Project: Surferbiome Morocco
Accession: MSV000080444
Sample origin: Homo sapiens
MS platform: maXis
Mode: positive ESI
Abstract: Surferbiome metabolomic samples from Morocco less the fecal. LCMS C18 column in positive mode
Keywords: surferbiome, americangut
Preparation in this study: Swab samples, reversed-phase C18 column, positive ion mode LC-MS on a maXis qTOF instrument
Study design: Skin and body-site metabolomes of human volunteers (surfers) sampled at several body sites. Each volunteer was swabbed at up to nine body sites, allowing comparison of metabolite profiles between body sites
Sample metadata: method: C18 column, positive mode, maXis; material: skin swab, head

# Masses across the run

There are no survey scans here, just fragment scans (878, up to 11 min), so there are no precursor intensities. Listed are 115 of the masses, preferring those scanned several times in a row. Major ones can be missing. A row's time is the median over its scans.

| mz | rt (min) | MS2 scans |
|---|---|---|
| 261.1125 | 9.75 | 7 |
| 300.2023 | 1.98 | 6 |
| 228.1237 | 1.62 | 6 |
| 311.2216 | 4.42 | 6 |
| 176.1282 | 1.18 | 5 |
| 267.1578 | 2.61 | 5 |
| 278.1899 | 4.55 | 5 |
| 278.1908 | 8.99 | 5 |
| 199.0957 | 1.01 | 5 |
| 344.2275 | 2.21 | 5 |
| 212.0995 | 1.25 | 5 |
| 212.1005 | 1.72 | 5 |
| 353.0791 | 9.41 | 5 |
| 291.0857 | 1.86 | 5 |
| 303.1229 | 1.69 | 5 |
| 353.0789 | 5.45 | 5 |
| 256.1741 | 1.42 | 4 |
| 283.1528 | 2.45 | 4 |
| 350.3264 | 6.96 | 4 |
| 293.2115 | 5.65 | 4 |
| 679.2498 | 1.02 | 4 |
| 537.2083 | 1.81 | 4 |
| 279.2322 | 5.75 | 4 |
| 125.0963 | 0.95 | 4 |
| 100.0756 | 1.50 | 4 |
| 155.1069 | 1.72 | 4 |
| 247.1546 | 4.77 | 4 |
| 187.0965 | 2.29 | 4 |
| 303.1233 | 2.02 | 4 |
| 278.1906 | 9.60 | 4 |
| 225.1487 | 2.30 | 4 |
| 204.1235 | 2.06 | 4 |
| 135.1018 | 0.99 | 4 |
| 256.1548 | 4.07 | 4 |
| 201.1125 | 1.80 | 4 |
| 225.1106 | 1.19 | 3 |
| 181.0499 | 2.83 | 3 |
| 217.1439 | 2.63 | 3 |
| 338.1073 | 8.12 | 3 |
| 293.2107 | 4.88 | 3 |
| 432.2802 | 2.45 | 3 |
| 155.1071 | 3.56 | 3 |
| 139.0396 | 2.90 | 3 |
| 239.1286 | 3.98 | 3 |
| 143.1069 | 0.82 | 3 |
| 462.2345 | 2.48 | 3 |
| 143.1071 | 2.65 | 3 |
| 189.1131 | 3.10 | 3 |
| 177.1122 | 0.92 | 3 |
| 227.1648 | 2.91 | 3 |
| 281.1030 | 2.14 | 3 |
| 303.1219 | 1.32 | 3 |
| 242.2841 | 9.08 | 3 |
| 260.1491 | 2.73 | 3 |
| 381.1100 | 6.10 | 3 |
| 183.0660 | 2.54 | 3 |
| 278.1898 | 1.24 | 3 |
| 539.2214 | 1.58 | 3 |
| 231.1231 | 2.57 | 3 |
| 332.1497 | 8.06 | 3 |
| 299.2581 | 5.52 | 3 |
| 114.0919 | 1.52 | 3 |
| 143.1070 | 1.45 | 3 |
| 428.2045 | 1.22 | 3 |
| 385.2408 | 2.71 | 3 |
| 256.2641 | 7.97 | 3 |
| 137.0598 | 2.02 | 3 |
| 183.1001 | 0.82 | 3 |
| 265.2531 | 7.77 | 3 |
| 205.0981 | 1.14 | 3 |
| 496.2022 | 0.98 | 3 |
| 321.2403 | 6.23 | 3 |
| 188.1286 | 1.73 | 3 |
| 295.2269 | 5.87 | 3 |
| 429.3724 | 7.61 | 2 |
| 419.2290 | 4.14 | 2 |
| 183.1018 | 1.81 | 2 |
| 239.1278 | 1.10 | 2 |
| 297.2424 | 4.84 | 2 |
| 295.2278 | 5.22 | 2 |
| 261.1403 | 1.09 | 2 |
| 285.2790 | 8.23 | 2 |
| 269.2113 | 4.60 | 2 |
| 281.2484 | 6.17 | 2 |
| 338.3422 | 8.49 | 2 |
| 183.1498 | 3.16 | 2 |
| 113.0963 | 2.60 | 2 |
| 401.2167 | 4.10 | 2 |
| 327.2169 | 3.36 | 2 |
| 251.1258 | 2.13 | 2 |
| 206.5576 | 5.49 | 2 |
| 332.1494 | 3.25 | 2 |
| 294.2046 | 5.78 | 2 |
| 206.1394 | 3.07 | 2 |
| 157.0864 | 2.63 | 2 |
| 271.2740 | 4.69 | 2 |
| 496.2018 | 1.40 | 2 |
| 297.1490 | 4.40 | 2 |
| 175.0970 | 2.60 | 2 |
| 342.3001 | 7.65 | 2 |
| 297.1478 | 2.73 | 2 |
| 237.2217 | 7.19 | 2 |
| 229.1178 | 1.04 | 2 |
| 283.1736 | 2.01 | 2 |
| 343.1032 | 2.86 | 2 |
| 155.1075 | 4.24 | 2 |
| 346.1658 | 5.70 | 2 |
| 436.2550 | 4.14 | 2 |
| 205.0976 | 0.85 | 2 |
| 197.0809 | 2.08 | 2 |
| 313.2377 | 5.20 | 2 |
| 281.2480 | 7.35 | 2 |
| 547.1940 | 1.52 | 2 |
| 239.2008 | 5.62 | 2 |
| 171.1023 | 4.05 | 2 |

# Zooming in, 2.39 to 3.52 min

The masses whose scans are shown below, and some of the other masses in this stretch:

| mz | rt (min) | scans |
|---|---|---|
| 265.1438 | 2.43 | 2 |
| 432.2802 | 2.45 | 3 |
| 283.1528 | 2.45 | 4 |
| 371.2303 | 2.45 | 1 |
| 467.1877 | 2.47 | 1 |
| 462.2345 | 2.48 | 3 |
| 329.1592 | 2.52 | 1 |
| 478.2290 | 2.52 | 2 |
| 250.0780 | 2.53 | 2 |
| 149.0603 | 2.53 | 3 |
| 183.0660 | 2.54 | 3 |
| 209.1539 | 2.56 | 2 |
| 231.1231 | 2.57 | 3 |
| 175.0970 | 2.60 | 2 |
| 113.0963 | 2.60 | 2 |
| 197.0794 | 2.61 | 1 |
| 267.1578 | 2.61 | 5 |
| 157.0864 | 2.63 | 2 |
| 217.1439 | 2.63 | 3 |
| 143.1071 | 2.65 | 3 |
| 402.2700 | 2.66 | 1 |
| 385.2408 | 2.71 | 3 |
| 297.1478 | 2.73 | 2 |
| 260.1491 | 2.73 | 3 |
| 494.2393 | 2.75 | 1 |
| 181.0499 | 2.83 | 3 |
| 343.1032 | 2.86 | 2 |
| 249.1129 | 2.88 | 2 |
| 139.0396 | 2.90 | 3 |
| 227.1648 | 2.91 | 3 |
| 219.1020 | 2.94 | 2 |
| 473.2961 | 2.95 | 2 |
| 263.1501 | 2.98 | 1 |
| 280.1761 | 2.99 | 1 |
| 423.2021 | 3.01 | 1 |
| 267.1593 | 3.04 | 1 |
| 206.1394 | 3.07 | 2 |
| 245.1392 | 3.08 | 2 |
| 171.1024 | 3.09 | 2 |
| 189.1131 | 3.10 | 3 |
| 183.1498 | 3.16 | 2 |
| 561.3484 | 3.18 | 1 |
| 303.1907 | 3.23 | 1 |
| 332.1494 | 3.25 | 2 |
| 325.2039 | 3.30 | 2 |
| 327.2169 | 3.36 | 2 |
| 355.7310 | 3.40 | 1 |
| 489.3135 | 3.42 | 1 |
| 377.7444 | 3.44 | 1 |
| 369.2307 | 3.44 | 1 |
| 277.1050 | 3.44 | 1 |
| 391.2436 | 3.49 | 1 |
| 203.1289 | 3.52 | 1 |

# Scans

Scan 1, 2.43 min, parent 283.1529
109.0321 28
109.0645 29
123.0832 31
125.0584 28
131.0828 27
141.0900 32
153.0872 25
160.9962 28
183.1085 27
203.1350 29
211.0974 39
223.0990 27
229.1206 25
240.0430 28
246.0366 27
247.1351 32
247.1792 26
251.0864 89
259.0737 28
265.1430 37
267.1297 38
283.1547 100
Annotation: Best ion formula, uncertain: C15H23O5+. A better scan would help confirm this. Much of the strong signal is not assigned to this ion.

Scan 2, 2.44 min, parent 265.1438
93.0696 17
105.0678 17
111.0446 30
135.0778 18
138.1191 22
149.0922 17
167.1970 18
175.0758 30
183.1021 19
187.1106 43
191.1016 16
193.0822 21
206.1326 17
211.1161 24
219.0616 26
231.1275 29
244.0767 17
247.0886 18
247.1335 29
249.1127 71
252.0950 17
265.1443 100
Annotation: The ion is C15H21O4+. A better scan would help confirm this.

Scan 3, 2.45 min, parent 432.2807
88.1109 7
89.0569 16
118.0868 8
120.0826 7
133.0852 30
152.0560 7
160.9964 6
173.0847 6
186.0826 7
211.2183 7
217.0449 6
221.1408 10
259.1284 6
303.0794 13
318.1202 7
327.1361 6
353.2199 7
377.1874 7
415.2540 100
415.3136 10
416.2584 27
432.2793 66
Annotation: Likely Nonaethylene glycol, OCCOCCOCCOCCOCCOCCOCCOCCOCCO (C18H38O10, [M+NH4]+). A better scan would help confirm this. (p = 0.71).
Peaks:
432.2793 C18H42NO10+ precursor
415.2540 C18H39O10+ (loss of NH3)
353.2199 C16H33O8+
221.1408 C10H21O5+
152.0560 C4H10NO5+
Chance of each structure for C18H38O10 [M+NH4]+:
Nonaethylene glycol, OCCOCCOCCOCCOCCOCCOCCOCCOCCO, p=0.71
none of these, p=0.29

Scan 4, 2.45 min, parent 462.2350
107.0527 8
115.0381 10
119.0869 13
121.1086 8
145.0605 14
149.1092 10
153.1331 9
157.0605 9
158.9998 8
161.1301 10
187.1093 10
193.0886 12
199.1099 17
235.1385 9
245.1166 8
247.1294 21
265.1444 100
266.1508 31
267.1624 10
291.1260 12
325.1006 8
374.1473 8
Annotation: Best ion formula, uncertain: C21H36NO10+. Another ion of the same compound would help confirm this. (p = 0.85).
Peaks:
374.1473 C16H24NO9+ (loss of C5H12O)
267.1624 C15H23O4+
265.1444 C15H21O4+
193.0886 C11H13O3+
119.0869 C9H11+

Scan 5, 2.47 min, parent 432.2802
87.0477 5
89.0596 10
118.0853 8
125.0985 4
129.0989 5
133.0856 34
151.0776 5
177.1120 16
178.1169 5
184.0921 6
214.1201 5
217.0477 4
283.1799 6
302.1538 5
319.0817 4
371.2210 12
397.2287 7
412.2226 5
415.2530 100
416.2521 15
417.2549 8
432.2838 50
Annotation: Tentatively Nonaethylene glycol, OCCOCCOCCOCCOCCOCCOCCOCCOCCO (C18H38O10, [M+NH4]+). A better scan would help confirm this. (p = 0.59).
Peaks:
432.2838 C18H42NO10+ precursor
416.2521 C17H38NO10+ (loss of CH4)
415.2530 C18H39O10+ (loss of NH3)
177.1120 C8H17O4+
151.0776 C9H11O2+
133.0856 C6H13O3+
125.0985 C8H13O+
89.0596 C4H9O2+
Chance of each structure for C18H38O10 [M+NH4]+:
Nonaethylene glycol, OCCOCCOCCOCCOCCOCCOCCOCCOCCO, p=0.59
none of these, p=0.41

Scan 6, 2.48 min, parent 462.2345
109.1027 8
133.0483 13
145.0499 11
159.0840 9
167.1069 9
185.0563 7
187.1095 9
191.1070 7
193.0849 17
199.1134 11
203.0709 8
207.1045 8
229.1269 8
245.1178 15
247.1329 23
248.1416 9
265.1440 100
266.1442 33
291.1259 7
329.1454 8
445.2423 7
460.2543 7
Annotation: Best ion formula, uncertain: C21H36NO10+. Another ion of the same compound would help confirm this. (p = 0.86).
Peaks:
329.1454 C12H25O10+
265.1440 C15H21O4+
247.1329 C15H19O3+
245.1178 C15H17O3+
207.1045 C12H15O3+
203.0709 C12H11O3+
199.1134 C14H15O+
191.1070 C12H15O2+
167.1069 C10H15O2+
145.0499 C6H9O4+
109.1027 C8H13+

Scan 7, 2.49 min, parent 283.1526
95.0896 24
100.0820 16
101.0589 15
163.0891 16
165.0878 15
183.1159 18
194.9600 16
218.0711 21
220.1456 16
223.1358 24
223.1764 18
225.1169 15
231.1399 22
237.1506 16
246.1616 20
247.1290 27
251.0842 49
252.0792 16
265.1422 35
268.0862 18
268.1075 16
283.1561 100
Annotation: Best ion formula, uncertain: C15H23O5+. A better scan would help confirm this. Much of the strong signal is not assigned to this ion.

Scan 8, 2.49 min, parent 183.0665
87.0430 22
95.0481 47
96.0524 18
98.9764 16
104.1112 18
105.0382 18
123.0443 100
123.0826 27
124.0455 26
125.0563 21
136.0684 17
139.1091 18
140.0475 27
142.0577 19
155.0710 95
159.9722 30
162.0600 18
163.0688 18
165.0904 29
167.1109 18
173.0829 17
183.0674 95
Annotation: The ion is C9H11O4+.

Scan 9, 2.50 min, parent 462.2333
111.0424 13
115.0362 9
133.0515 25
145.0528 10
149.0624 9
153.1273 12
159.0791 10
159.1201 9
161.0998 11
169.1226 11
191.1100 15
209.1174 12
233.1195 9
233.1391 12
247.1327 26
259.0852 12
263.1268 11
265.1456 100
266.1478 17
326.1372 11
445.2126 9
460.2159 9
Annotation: Best ion formula, uncertain: C21H36NO10+. Another ion of the same compound would help confirm this. (p = 0.73).
Peaks:
445.2126 C21H33O10+ (loss of NH3)
265.1456 C15H21O4+
259.0852 C11H15O7+
247.1327 C15H19O3+
233.1391 C11H21O5+
233.1195 C14H17O3+
209.1174 C12H17O3+
191.1100 C12H15O2+
169.1226 C10H17O2+
153.1273 C10H17O+
149.0624 C9H9O2+
133.0515 C5H9O4+

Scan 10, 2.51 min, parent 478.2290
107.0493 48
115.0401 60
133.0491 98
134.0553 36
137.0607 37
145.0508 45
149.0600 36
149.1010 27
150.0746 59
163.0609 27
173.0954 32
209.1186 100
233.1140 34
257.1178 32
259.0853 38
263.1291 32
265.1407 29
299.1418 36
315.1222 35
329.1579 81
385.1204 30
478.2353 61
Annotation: Best ion formula, uncertain: C21H36NO11+. (p = 0.84).
Peaks:
478.2353 C21H36NO11+ precursor
315.1222 C18H19O5+
259.0853 C11H15O7+
257.1178 C16H17O3+
209.1186 C12H17O3+
163.0609 C6H11O5+
149.0600 C9H9O2+
145.0508 C6H9O4+
137.0607 C8H9O2+
133.0491 C5H9O4+
115.0401 C5H7O3+
107.0493 C7H7O+

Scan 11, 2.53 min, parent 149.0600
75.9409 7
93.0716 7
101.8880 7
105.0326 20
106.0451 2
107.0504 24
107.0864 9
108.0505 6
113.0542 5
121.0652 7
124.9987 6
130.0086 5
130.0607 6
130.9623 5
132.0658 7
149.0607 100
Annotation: Best ion formula, uncertain: C9H9O2+.

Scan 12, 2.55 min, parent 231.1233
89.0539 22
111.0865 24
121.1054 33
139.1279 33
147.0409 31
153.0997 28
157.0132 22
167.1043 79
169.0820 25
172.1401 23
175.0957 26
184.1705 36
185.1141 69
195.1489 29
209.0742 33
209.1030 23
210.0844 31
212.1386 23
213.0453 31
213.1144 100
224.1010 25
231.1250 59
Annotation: Best ion formula, uncertain: C11H19O5+. A better scan would help confirm this. Much of the strong signal is not assigned to this ion.

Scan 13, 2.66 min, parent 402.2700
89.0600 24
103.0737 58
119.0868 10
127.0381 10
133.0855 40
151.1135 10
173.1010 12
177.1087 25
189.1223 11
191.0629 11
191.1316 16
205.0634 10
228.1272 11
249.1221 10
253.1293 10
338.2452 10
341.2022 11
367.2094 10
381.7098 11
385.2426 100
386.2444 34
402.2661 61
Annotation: Neutral losses: NH3 to 385.2426. Low-mass fragments fit 119.0868 C9H11+, 89.0600 C4H9O2+.

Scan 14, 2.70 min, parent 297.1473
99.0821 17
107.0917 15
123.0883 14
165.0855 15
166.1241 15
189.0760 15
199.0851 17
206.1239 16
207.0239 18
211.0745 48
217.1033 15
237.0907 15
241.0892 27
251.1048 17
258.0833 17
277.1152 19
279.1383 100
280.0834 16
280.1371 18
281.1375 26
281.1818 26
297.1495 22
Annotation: Best ion formula, uncertain: C19H21O3+. A better scan would help confirm this. Much of the strong signal is not assigned to this ion.

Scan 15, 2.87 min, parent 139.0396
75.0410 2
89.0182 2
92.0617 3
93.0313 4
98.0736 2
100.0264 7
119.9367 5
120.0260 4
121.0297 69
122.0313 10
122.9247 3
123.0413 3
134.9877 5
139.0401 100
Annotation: Ion C7H7O3+, likely [M+H]+ of C7H6O3; structure open. (p = 0.89).
Peaks:
139.0401 C7H7O3+ precursor
121.0297 C7H5O2+ (loss of H2O)
Chance of each structure for C7H6O3 [M+H]+:
Salicylic acid, O=C(O)c1ccccc1O, p=0.34
OCc1c(O)ccc2c1O2, p=0.06
6-hydroxy-5-oxocyclohexa-1,3-diene-1-carbaldehyde, O=CC1=CC=CC(=O)C1O, p=0.04
none of these, p=0.56

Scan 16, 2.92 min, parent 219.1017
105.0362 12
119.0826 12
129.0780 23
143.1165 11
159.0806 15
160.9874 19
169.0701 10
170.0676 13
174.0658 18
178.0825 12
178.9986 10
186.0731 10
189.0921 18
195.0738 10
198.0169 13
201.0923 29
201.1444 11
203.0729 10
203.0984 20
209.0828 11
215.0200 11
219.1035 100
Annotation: Best ion formula, uncertain: C13H15O3+. A better scan would help confirm this.

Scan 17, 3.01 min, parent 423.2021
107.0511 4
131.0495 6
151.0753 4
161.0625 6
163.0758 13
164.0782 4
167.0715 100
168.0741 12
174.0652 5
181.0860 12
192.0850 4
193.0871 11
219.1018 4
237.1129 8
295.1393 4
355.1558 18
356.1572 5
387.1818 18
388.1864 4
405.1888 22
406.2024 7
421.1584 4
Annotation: Tentatively 5,5'-Dimethoxysecoisolariciresinol, COc1cc(CC(CO)C(CO)Cc2cc(OC)c(O)c(OC)c2)cc(OC)c1O (C22H30O8, [M+H]+). (p = 0.56). Likely class: Dibenzylbutane lignans.
Peaks:
387.1818 C22H27O6+ (loss of 2 H2O)
355.1558 C21H23O5+
237.1129 C13H17O4+
193.0871 C11H13O3+
181.0860 C10H13O3+
167.0715 C9H11O3+
163.0758 C10H11O2+
161.0625 C10H9O2+
131.0495 C9H7O+
107.0511 C7H7O+
Chance of each structure for C22H30O8 [M+H]+:
5,5'-Dimethoxysecoisolariciresinol, COc1cc(CC(CO)C(CO)Cc2cc(OC)c(O)c(OC)c2)cc(OC)c1O, p=0.56
none of these, p=0.44

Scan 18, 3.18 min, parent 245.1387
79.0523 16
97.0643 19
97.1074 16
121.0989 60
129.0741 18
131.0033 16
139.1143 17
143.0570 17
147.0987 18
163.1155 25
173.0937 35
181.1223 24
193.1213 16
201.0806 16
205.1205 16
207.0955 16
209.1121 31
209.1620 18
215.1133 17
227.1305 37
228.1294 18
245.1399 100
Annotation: Best ion formula, uncertain: C12H21O5+. A better scan would help confirm this. Much of the strong signal is not assigned to this ion.

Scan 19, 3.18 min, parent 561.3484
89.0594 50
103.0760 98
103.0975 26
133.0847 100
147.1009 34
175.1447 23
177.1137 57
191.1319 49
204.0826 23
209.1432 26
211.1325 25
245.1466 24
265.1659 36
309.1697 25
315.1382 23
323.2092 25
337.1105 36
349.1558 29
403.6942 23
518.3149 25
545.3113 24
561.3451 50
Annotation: Low-mass fragments fit 103.0975 C3H11N4+, 89.0594 C4H9O2+.

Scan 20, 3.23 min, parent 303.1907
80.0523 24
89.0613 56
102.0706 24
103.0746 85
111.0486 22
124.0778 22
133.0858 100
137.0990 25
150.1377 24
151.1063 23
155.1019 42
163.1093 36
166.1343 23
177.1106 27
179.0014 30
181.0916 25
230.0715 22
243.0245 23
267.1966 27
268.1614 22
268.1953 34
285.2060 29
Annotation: Low-mass fragments fit 89.0613 C4H9O2+.

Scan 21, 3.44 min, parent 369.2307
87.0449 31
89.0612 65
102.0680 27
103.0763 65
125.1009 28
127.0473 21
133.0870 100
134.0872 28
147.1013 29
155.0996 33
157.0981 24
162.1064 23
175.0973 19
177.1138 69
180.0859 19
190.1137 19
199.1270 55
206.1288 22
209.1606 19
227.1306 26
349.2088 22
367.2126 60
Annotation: Low-mass fragments fit 89.0612 C4H9O2+, 87.0449 C4H7O2+.

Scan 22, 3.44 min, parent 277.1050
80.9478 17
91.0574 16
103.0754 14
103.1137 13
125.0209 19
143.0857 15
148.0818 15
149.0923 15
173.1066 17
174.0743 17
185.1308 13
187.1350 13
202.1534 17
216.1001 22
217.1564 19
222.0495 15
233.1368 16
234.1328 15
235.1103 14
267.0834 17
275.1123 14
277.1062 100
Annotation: Best ion formula, uncertain: C13H18NaO5+. Another ion of the same compound would help confirm this. Much of the strong signal is not assigned to this ion.

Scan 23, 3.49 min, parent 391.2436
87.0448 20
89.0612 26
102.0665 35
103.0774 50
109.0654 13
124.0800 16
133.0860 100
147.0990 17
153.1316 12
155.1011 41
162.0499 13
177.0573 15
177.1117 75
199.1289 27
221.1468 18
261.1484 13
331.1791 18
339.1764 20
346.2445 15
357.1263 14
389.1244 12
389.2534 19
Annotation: Low-mass fragments fit 89.0612 C4H9O2+, 87.0448 C4H7O2+.

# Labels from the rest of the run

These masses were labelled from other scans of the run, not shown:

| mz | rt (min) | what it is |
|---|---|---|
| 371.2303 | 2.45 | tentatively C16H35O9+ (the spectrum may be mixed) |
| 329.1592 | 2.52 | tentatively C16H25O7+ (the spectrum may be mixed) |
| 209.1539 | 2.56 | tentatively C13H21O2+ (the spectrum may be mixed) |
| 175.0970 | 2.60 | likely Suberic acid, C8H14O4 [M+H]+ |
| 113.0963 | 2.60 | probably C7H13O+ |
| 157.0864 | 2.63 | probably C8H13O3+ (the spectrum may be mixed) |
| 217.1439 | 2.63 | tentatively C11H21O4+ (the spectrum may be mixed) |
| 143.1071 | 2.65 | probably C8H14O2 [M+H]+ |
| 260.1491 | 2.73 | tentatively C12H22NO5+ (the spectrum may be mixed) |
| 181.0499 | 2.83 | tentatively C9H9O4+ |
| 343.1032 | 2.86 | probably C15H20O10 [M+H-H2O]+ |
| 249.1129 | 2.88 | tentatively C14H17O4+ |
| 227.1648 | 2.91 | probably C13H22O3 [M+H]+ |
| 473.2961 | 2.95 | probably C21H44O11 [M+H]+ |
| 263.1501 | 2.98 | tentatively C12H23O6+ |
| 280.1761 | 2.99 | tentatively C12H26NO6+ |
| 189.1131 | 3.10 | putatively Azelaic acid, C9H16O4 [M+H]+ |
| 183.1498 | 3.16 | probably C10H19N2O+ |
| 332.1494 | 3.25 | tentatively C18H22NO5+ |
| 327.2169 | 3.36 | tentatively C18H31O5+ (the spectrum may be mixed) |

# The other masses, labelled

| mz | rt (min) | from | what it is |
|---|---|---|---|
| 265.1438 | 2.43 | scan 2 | probably C15H21O4+ |
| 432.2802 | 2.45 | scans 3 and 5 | likely Nonaethylene glycol, C18H38O10 [M+NH4]+, usually a lab contaminant |
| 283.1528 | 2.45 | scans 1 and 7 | tentatively C15H23O5+ (the spectrum may be mixed) |
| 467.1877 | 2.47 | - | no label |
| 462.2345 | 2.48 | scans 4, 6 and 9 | tentatively C21H36NO10+ |
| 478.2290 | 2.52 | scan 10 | tentatively C21H36NO11+ |
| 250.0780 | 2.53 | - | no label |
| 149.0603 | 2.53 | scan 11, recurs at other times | tentatively C9H9O2+ (perhaps background, or a peak's tail) |
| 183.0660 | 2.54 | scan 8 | probably C9H11O4+ |
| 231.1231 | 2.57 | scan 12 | tentatively C11H19O5+ (the spectrum may be mixed) |
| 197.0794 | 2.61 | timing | probably [M+Na]+ of the molecule that gives 175.0970 (likely Suberic acid) |
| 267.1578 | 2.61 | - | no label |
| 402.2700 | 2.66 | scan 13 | no label |
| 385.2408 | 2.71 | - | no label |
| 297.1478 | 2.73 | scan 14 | tentatively C19H21O3+ (the spectrum may be mixed) |
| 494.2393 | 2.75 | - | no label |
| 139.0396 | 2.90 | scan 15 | probably C7H6O3 [M+H]+ |
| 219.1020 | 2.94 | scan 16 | tentatively C13H15O3+ |
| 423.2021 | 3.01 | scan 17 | tentatively 5,5'-Dimethoxysecoisolariciresinol, C22H30O8 [M+H]+ |
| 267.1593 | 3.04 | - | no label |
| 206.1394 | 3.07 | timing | probably [M+NH4]+ of the molecule that gives 189.1131 (putatively Azelaic acid) |
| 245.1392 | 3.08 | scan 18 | tentatively C12H21O5+ (the spectrum may be mixed) |
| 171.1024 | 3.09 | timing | probably [M+H-H2O]+ of the molecule that gives 189.1131 (putatively Azelaic acid) |
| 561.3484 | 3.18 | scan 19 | no label |
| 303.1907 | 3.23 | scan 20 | no label |
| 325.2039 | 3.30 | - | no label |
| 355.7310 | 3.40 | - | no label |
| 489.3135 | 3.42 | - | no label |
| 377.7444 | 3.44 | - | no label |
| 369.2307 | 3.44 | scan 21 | no label |
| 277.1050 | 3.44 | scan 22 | tentatively C13H18NaO5+ (the spectrum may be mixed) |
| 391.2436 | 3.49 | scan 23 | no label |
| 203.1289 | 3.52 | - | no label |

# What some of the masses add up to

- At 2.60 min, 2 masses probably come from one molecule, likely Suberic acid (C8H14O4): 175.0970 [M+H]+ and 197.0794 [M+Na]+.
- At 3.10 min, 3 masses probably come from one molecule, putatively Azelaic acid (C9H16O4): 189.1131 [M+H]+, 206.1394 [M+NH4]+ and 171.1024 [M+H-H2O]+.